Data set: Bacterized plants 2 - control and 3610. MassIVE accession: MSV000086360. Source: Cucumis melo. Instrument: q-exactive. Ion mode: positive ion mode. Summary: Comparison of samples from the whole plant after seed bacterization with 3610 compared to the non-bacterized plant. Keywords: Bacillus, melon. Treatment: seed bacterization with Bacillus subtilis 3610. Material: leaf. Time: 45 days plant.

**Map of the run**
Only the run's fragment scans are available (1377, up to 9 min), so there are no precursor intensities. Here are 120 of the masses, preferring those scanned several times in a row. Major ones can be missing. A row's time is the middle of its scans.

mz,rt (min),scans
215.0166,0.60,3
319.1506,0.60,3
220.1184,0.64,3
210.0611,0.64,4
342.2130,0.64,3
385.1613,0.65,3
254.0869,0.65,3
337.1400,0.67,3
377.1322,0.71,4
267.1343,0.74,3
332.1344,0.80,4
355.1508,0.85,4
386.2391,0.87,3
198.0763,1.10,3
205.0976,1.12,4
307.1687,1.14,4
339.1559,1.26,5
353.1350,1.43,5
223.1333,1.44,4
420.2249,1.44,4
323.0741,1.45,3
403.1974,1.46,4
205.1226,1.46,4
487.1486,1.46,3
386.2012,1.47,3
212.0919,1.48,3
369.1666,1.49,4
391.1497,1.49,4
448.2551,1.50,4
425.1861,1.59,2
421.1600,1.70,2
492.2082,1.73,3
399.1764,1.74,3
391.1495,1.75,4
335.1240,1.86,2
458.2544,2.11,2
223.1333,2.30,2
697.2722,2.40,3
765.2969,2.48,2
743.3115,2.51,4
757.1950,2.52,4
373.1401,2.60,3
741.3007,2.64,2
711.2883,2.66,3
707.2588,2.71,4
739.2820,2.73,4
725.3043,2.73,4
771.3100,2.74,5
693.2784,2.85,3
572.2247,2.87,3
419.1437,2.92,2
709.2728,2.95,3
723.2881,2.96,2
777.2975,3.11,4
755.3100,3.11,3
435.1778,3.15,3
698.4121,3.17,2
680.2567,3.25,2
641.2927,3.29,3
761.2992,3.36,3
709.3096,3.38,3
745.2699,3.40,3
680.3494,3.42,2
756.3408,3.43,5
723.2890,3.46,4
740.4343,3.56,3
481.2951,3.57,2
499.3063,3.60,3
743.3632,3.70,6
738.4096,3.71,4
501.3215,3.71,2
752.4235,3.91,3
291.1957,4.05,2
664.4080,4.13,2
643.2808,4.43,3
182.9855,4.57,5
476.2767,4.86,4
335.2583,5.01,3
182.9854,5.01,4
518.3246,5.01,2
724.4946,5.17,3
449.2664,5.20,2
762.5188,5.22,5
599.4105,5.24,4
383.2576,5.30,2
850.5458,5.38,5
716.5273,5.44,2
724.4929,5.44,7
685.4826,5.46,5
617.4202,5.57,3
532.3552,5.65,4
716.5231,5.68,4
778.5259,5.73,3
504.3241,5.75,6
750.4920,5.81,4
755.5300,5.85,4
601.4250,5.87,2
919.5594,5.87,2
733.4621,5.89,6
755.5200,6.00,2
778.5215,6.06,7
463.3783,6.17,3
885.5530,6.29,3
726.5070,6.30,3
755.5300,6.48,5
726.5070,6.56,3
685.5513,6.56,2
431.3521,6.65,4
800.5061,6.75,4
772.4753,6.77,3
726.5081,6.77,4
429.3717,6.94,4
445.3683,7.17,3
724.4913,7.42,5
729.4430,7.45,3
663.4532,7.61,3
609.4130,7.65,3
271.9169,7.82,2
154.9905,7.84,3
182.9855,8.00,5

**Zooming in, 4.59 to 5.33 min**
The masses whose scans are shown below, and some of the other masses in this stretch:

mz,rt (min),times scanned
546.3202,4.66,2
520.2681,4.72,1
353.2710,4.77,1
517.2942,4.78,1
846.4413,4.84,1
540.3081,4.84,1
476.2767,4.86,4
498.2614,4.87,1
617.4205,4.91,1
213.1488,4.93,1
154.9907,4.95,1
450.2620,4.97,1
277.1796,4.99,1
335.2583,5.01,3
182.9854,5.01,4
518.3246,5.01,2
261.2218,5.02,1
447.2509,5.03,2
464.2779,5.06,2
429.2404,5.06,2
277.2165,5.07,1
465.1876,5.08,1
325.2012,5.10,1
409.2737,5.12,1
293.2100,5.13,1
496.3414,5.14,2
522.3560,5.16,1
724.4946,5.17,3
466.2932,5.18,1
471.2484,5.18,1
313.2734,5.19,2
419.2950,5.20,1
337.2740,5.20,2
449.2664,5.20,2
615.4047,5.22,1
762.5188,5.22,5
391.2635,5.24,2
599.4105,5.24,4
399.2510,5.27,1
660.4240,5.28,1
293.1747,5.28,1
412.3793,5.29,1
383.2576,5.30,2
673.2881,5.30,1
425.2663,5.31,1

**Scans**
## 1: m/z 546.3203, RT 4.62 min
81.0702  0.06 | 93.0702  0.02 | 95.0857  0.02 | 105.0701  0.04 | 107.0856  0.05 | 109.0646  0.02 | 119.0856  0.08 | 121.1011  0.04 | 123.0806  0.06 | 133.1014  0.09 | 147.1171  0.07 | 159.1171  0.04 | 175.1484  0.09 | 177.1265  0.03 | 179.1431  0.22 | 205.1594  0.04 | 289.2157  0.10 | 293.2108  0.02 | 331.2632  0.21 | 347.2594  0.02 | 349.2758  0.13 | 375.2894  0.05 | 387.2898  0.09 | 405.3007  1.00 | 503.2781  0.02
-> Probably PE 22:3, C27H48NO8P, as [M+H]+.
Assigned peaks: 405.3007 C25H41O4+; 387.2898 C25H39O3+; 375.2894 C24H39O3+; 349.2758 C25H35N+•; 331.2632 C22H35O2+; 289.2157 C19H29O2+; 179.1431 C12H19O+; 175.1484 C13H19+; 147.1171 C11H15+; 133.1014 C10H13+; 123.0806 C8H11O+; 119.0856 C9H11+; 107.0856 C8H11+; 105.0701 C8H9+; 81.0702 C6H9+

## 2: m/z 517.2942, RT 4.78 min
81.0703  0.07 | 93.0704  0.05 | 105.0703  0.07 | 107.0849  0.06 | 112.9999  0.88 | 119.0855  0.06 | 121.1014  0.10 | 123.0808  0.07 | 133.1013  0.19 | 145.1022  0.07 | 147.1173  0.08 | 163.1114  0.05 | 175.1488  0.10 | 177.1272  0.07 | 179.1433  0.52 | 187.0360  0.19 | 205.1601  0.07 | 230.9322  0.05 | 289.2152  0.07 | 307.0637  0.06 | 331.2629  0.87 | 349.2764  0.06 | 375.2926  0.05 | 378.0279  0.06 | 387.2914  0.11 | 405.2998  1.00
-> Ion formula probably C26H46O8P+.
Assigned peaks: 405.2998 C25H41O4+; 331.2629 C22H35O2+; 187.0360 C4H12O6P+; 179.1433 C12H19O+; 177.1272 C12H17O+; 175.1488 C13H19+; 163.1114 C11H15O+; 147.1173 C11H15+; 145.1022 C11H13+; 133.1013 C10H13+; 123.0808 C8H11O+; 121.1014 C9H13+; 119.0855 C9H11+; 112.9999 CH6O4P+; 107.0849 C8H11+; 105.0703 C8H9+; 93.0704 C7H9+; 81.0703 C6H9+

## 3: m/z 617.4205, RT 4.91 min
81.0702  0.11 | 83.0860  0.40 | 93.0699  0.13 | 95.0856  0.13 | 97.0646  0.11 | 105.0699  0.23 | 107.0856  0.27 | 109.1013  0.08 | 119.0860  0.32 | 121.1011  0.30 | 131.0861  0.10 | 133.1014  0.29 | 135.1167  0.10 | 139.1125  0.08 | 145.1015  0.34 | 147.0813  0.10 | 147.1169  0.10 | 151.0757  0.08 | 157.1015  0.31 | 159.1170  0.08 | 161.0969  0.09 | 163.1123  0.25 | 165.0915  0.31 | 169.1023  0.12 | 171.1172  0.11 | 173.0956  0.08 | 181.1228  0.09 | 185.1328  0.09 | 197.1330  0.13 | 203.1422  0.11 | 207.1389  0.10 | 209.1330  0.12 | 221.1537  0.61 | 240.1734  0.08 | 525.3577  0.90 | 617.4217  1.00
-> C40H57O5+; most likely C40H56O5 as [M+H]+. No structure assigned.
Assigned peaks: 617.4217 precursor; 525.3577 C33H49O5+; 221.1537 C14H21O2+; 209.1330 C16H17+; 207.1389 C13H19O2+; 197.1330 C15H17+; 185.1328 C14H17+; 181.1228 C11H17O2+; 173.0956 C12H13O+; 171.1172 C13H15+; 169.1023 C13H13+; 165.0915 C10H13O2+; 163.1123 C11H15O+; 161.0969 C11H13O+; 159.1170 C12H15+; 157.1015 C12H13+; 151.0757 C9H11O2+; 147.1169 C11H15+; 147.0813 C10H11O+; 145.1015 C11H13+; 139.1125 C9H15O+; 135.1167 C10H15+; 133.1014 C10H13+; 131.0861 C10H11+; 121.1011 C9H13+; 119.0860 C9H11+; 109.1013 C8H13+; 107.0856 C8H11+; 105.0699 C8H9+; 97.0646 C6H9O+; 95.0856 C7H11+; 93.0699 C7H9+; 83.0860 C6H11+; 81.0702 C6H9+

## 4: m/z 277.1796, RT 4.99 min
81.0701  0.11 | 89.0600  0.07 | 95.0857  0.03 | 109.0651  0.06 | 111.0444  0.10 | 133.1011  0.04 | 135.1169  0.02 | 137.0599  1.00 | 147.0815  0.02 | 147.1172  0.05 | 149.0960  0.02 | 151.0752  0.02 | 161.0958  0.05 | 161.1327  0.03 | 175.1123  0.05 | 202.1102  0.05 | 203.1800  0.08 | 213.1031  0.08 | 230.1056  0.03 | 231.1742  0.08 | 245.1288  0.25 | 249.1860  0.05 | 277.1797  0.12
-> Ion formula C17H25O3+; adduct and structure open.
Assigned peaks: 277.1797 precursor; 249.1860 C16H25O2+; 231.1742 C16H23O+; 203.1800 C15H23+; 175.1123 C12H15O+; 161.0958 C11H13O+; 147.1172 C11H15+; 137.0599 C8H9O2+; 133.1011 C10H13+; 111.0444 C6H7O2+; 109.0651 C7H9O+; 81.0701 C6H9+

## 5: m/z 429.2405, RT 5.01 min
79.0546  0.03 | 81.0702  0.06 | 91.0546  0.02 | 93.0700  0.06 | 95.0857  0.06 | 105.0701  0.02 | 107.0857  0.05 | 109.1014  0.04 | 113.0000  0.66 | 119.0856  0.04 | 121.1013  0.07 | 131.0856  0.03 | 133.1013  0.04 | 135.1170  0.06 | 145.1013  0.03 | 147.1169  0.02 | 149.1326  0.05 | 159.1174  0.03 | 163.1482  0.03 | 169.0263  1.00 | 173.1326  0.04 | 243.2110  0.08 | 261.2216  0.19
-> Ion formula C22H38O6P+; adduct and structure open. Another ion of the same compound would help confirm this.
Assigned peaks: 261.2216 C18H29O+; 243.2110 C18H27+; 169.0263 C4H10O5P+; 149.1326 C11H17+; 135.1170 C10H15+; 121.1013 C9H13+; 113.0000 CH6O4P+; 107.0857 C8H11+; 95.0857 C7H11+; 93.0700 C7H9+; 81.0702 C6H9+

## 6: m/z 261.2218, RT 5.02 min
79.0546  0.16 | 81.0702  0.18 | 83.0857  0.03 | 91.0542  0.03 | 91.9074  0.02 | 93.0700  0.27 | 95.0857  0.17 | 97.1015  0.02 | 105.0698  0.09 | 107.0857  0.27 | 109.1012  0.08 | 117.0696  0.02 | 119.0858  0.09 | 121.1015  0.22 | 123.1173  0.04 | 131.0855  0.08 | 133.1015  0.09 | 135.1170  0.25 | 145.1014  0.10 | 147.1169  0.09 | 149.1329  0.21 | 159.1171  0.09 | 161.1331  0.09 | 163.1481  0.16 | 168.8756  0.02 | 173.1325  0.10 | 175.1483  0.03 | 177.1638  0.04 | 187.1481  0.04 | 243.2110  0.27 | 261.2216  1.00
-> Ion formula C18H29O+; adduct and structure open.
Assigned peaks: 261.2216 precursor; 243.2110 C18H27+; 187.1481 C14H19+; 177.1638 C13H21+; 175.1483 C13H19+; 173.1325 C13H17+; 163.1481 C12H19+; 161.1331 C12H17+; 159.1171 C12H15+; 149.1329 C11H17+; 147.1169 C11H15+; 145.1014 C11H13+; 135.1170 C10H15+; 133.1015 C10H13+; 131.0855 C10H11+; 123.1173 C9H15+; 121.1015 C9H13+; 119.0858 C9H11+; 117.0696 C9H9+; 109.1012 C8H13+; 107.0857 C8H11+; 105.0698 C8H9+; 97.1015 C7H13+; 95.0857 C7H11+; 93.0700 C7H9+; 91.0542 C7H7+; 83.0857 C6H11+; 81.0702 C6H9+; 79.0546 C6H7+

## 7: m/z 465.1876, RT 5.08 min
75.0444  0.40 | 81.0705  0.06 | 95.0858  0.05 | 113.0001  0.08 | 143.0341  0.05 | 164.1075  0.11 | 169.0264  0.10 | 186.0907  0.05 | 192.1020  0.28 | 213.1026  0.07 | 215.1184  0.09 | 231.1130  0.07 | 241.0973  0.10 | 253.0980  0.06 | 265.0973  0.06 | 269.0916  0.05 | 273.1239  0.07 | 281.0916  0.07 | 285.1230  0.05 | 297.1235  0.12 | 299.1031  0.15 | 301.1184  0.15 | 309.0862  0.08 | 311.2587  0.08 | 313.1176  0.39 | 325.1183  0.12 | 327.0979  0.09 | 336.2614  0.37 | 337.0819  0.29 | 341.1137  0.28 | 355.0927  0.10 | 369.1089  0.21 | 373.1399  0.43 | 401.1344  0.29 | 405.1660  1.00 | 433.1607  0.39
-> Ion formula probably C22H29N2O9+.
Assigned peaks: 433.1607 C21H25N2O8+; 405.1660 C20H25N2O7+; 401.1344 C20H21N2O7+; 373.1399 C19H21N2O6+; 369.1089 C19H17N2O6+; 313.1176 C17H17N2O4+; 301.1184 C16H17N2O4+; 299.1031 C16H15N2O4+; 297.1235 C17H17N2O3+; 285.1230 C16H17N2O3+; 273.1239 C15H17N2O3+; 269.0916 C15H13N2O3+; 253.0980 C15H13N2O2+; 241.0973 C14H13N2O2+; 231.1130 C13H15N2O2+; 215.1184 C13H15N2O+; 213.1026 C13H13N2O+; 192.1020 C11H14NO2+; 186.0907 C12H12NO+; 164.1075 C10H14NO+; 143.0341 C6H7O4+; 95.0858 C7H11+; 81.0705 C6H9+; 75.0444 C3H7O2+

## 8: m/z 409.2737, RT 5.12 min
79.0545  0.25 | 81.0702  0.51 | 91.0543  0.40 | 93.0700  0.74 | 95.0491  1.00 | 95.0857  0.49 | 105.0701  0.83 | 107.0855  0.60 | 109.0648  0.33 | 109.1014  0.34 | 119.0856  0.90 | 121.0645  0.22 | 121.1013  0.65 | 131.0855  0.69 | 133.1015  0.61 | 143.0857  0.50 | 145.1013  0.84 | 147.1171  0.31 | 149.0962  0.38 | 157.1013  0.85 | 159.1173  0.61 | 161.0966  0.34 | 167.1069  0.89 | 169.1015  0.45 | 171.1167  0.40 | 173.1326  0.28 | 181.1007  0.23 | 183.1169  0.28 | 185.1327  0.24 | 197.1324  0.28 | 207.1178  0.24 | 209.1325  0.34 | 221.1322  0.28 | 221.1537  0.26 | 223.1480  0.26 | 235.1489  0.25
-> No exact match. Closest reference: Canrenoic acid, CC12CCC(=O)C=C1C=CC1C2CCC2(C)C1CCC2(O)CCC(=O)O ([M+H-H2O]+ 341.2111), shifted by +68.0626 (+C5H8). Ion formula C27H37O3+. The link is tentative.
Assigned peaks: 235.1489 C18H19+; 223.1480 C17H19+; 221.1322 C17H17+; 209.1325 C16H17+; 197.1324 C15H17+; 185.1327 C14H17+; 183.1169 C14H15+; 181.1007 C14H13+; 173.1326 C13H17+; 171.1167 C13H15+; 169.1015 C13H13+; 167.1069 C10H15O2+; 161.0966 C11H13O+; 159.1173 C12H15+; 157.1013 C12H13+; 147.1171 C11H15+; 145.1013 C11H13+; 143.0857 C11H11+; 133.1015 C10H13+; 131.0855 C10H11+; 121.1013 C9H13+; 121.0645 C8H9O+; 119.0856 C9H11+; 109.0648 C7H9O+; 107.0855 C8H11+; 105.0701 C8H9+; 95.0857 C7H11+; 93.0700 C7H9+; 91.0543 C7H7+; 81.0702 C6H9+; 79.0545 C6H7+

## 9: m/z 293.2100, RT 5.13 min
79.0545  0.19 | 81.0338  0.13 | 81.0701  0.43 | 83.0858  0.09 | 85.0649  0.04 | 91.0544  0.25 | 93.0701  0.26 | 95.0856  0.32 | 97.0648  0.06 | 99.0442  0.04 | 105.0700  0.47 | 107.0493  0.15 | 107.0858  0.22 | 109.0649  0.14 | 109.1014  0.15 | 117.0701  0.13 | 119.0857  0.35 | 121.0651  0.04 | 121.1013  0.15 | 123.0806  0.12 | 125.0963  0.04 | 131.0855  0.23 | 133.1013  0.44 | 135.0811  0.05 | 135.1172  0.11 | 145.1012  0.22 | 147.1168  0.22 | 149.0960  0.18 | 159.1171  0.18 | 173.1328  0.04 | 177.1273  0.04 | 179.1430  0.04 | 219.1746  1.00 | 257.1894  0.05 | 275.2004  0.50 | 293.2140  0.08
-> Mass differences fit H2O to 275.2004. Small ions: 159.1171 C12H15+, 149.0960 C10H13O+, 147.1168 C11H15+, 145.1012 C11H13+, 135.1172 C10H15+, 133.1013 C10H13+, 131.0855 C10H11+, 123.0806 C8H11O+, 121.1013 C9H13+, 119.0857 C9H11+, 117.0701 C9H9+, 109.1014 C8H13+, 109.0649 C7H9O+, 107.0858 C8H11+, 107.0493 C7H7O+, 105.0700 C8H9+, 97.0648 C6H9O+, 95.0856 C7H11+, 93.0701 C7H9+, 91.0544 C7H7+, 83.0858 C6H11+, 81.0701 C6H9+, 81.0338 C5H5O+, 79.0545 C6H7+. Possible markers: 91.0544 (benzyl or tropylium).

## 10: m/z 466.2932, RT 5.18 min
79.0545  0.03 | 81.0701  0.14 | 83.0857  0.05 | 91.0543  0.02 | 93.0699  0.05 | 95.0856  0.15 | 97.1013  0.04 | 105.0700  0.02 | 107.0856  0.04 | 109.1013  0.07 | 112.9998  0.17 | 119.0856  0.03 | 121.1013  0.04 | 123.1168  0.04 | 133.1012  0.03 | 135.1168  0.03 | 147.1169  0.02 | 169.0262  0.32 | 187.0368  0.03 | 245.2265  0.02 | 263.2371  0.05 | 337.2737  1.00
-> [M+NH4]+ of C22H41O7P; a weak lead is CCCCCC=CCC=CCCCCCCCC(=O)OCC(O)COP(=O)(O)OC or something close to it.
Assigned peaks: 337.2737 C21H37O3+; 263.2371 C18H31O+; 169.0262 C4H10O5P+; 121.1013 C9H13+; 112.9998 CH6O4P+; 109.1013 C8H13+; 95.0856 C7H11+; 93.0699 C7H9+; 83.0857 C6H11+; 81.0701 C6H9+

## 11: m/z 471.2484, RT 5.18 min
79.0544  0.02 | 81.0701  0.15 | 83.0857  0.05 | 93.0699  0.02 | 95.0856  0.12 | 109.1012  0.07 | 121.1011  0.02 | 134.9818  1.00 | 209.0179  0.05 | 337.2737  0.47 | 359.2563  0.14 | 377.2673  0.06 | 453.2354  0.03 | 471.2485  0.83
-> Comes out with scan 10, and the two masses fit one molecule, C22H41O7P, as [M+NH4]+ there and [M+Na]+ here. The ion is then C22H41NaO7P+.
Possible structures for C22H41O7P [M+Na]+ (probability): 43% CCCCCC=CCC=CCCCCCCCC(=O)OCC(O)COP(=O)(O)OC; 6% CCCCCC=CCC=CCCCCCCCC(=O)OC(CO)COP(=O)(O)OC (in silico); 51% not listed
Assigned peaks: 471.2485 precursor; 377.2673 C21H38NaO4+; 359.2563 C21H36NaO3+; 337.2737 C21H37O3+; 209.0179 C4H11NaO6P+; 134.9818 CH5NaO4P+; 109.1012 C8H13+; 95.0856 C7H11+; 83.0857 C6H11+; 81.0701 C6H9+

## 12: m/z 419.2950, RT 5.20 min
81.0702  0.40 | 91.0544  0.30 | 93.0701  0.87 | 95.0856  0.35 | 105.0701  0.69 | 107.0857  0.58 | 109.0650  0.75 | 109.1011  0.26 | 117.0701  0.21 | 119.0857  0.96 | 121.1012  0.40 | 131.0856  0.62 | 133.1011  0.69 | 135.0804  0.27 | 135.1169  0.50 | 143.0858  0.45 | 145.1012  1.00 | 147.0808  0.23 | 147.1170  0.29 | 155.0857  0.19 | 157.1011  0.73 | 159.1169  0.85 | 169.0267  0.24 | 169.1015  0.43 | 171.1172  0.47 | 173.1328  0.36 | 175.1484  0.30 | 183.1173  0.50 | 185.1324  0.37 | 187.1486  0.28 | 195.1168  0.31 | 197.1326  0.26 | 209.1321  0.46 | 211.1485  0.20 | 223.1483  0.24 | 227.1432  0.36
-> Ion formula probably C29H39O2+.
Assigned peaks: 227.1432 C16H19O+; 223.1483 C17H19+; 211.1485 C16H19+; 209.1321 C16H17+; 197.1326 C15H17+; 195.1168 C15H15+; 187.1486 C14H19+; 185.1324 C14H17+; 183.1173 C14H15+; 175.1484 C13H19+; 173.1328 C13H17+; 171.1172 C13H15+; 169.1015 C13H13+; 159.1169 C12H15+; 157.1011 C12H13+; 155.0857 C12H11+; 147.1170 C11H15+; 147.0808 C10H11O+; 145.1012 C11H13+; 143.0858 C11H11+; 135.1169 C10H15+; 135.0804 C9H11O+; 133.1011 C10H13+; 131.0856 C10H11+; 121.1012 C9H13+; 119.0857 C9H11+; 117.0701 C9H9+; 109.1011 C8H13+; 109.0650 C7H9O+; 107.0857 C8H11+; 105.0701 C8H9+; 95.0856 C7H11+; 93.0701 C7H9+; 91.0544 C7H7+; 81.0702 C6H9+

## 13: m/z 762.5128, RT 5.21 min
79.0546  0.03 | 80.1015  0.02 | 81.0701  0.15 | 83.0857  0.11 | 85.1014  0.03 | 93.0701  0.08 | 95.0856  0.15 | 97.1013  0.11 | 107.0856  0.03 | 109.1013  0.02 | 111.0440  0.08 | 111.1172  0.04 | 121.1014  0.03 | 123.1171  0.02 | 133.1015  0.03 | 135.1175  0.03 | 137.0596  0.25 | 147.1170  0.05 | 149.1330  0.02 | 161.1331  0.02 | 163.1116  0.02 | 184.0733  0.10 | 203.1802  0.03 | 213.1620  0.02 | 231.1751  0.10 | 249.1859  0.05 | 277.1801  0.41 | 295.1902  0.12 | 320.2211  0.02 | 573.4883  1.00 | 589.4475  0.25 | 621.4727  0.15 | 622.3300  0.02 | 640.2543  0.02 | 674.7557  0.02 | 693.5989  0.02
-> Small ions: 111.0440 C6H7O2+, 97.1013 C7H13+, 95.0856 C7H11+, 93.0701 C7H9+, 83.0857 C6H11+, 81.0701 C6H9+.

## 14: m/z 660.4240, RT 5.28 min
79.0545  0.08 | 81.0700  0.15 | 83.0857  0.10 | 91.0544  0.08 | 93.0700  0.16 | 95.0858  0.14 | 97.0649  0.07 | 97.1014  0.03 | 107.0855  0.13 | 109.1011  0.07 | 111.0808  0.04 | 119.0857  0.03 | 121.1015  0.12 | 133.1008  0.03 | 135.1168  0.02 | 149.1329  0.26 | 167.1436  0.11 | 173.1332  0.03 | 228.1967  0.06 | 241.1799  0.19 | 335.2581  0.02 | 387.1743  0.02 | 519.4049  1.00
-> Ion formula C34H63NO9P+; adduct and structure open. Class: Glycerophospholipids.
Assigned peaks: 519.4049 C32H55O5+; 241.1799 C14H25O3+; 228.1967 C13H26NO2+; 167.1436 C11H19O+; 149.1329 C11H17+; 121.1015 C9H13+; 109.1011 C8H13+; 107.0855 C8H11+; 97.0649 C6H9O+; 95.0858 C7H11+; 93.0700 C7H9+; 91.0544 C7H7+; 83.0857 C6H11+; 81.0700 C6H9+; 79.0545 C6H7+

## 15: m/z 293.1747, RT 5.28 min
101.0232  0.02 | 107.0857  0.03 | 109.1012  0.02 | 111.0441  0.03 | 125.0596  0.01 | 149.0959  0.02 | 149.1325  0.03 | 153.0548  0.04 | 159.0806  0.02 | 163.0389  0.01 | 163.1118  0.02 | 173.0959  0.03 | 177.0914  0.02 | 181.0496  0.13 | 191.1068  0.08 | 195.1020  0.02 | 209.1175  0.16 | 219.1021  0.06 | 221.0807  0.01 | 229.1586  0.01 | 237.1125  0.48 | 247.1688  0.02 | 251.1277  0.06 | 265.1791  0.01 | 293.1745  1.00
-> Ion formula C17H25O4+; adduct and structure open.
Assigned peaks: 293.1745 precursor; 251.1277 C14H19O4+; 237.1125 C13H17O4+; 219.1021 C13H15O3+; 209.1175 C12H17O3+; 195.1020 C11H15O3+; 191.1068 C12H15O2+; 181.0496 C9H9O4+; 177.0914 C11H13O2+; 173.0959 C12H13O+; 163.1118 C11H15O+; 159.0806 C11H11O+; 153.0548 C8H9O3+; 149.1325 C11H17+; 149.0959 C10H13O+; 111.0441 C6H7O2+; 107.0857 C8H11+; 101.0232 C4H5O3+

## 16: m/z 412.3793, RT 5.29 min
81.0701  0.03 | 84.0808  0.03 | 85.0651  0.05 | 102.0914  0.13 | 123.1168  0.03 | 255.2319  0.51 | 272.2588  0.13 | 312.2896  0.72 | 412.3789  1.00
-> C25H50NO3+; most likely C25H49NO3 as [M+H]+. No structure assigned. Class: Fatty Acyls.
Possible structures for C25H49NO3 [M+H]+ (probability): 18% CCCCCCCCCCCCCC(=O)OCCN1C(C)(C)CC(O)CC1(C)C (in silico); 82% not listed
Assigned peaks: 412.3789 precursor; 312.2896 C19H38NO2+; 272.2588 C16H34NO2+; 255.2319 C16H31O2+; 123.1168 C9H15+; 102.0914 C5H12NO+; 85.0651 C5H9O+; 84.0808 C5H10N+; 81.0701 C6H9+

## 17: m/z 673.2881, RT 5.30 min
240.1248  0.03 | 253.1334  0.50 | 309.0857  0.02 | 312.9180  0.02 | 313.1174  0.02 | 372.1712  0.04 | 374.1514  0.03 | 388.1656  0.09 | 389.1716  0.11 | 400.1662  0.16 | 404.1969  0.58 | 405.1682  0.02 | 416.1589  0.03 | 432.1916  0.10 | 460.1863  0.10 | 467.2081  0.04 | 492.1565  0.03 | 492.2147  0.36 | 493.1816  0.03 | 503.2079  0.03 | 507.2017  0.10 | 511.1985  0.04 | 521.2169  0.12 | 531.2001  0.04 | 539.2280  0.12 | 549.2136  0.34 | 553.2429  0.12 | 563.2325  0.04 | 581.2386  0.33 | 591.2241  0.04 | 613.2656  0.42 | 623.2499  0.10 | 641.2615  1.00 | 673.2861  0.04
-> C36H41N4O9+; most likely C36H40N4O9 as [M+H]+. No structure assigned.
Assigned peaks: 673.2861 precursor; 641.2615 C35H37N4O8+; 623.2499 C35H35N4O7+; 613.2656 C34H37N4O7+; 591.2241 C34H31N4O6+; 581.2386 C33H33N4O6+; 553.2429 C31H37O9+; 549.2136 C31H33O9+; 521.2169 C30H33O8+; 511.1985 C29H27N4O5+; 460.1863 C26H26N3O5+; 432.1916 C25H26N3O4+; 404.1969 C24H26N3O3+; 400.1662 C24H22N3O3+; 389.1716 C20H25N2O6+; 388.1656 C23H22N3O3+; 372.1712 C23H22N3O2+; 253.1334 C16H17N2O+

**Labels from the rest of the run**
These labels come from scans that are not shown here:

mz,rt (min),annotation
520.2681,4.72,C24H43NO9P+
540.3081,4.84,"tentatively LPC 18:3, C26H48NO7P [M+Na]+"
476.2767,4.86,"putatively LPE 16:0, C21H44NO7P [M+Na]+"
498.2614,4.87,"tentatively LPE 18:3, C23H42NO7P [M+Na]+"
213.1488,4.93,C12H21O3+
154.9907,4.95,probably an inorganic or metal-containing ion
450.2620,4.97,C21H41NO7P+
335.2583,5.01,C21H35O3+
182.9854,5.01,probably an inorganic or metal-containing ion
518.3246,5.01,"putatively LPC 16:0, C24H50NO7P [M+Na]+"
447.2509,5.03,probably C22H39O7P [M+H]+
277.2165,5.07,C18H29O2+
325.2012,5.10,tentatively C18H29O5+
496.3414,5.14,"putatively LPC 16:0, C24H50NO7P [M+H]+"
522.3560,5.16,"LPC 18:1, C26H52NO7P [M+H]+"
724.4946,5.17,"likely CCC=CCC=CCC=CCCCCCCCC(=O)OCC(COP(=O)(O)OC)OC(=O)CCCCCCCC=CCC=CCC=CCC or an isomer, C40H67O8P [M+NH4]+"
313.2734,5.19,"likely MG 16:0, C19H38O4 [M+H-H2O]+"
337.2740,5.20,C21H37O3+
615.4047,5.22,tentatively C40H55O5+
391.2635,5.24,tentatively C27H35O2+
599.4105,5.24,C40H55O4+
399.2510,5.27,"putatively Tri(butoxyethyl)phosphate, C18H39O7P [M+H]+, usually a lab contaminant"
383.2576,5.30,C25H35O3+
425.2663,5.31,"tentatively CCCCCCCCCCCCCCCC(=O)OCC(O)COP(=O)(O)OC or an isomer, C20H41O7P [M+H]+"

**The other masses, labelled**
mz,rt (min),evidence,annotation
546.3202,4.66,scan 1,"likely PE 22:3, C27H48NO8P [M+H]+"
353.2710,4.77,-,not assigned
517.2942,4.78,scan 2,tentatively C26H46O8P+
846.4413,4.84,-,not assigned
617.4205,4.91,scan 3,probably C40H56O5 [M+H]+
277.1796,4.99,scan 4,C17H25O3+
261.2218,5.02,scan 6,C18H29O+
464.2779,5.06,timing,probably [M+NH4]+ of the molecule that gives 447.2509 (C22H39O7P)
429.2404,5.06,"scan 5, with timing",probably [M+H-H2O]+ of the molecule that gives 447.2509 (C22H39O7P)
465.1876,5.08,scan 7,tentatively C22H29N2O9+
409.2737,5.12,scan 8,C27H37O3+
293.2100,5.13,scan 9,not assigned
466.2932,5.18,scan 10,"tentatively CCCCCC=CCC=CCCCCCCCC(=O)OCC(O)COP(=O)(O)OC or an isomer, C22H41O7P [M+NH4]+"
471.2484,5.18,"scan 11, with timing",probably [M+Na]+ of the molecule that gives 466.2932 (tentatively CCCCCC=CCC=CCCCCCCCC(=O)OCC(O)COP(=O)(O)OC or an isomer)
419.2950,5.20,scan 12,tentatively C29H39O2+
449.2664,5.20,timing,probably [M+H]+ of the molecule that gives 466.2932 (tentatively CCCCCC=CCC=CCCCCCCCC(=O)OCC(O)COP(=O)(O)OC or an isomer)
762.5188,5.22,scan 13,not assigned
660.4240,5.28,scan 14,C34H63NO9P+
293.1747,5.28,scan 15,C17H25O4+
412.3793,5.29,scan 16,probably C25H49NO3 [M+H]+
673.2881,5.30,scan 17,probably C36H40N4O9 [M+H]+

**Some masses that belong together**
- At 5.03 min, 3 masses probably come from one molecule, C22H39O7P: 447.2509 [M+H]+, 464.2779 [M+NH4]+ and 429.2404 [M+H-H2O]+.
- At 5.18 min, 3 masses probably come from one molecule, tentatively CCCCCC=CCC=CCCCCCCCC(=O)OCC(O)COP(=O)(O)OC or an isomer (C22H41O7P): 466.2932 [M+NH4]+, 449.2664 [M+H]+ and 471.2484 [M+Na]+.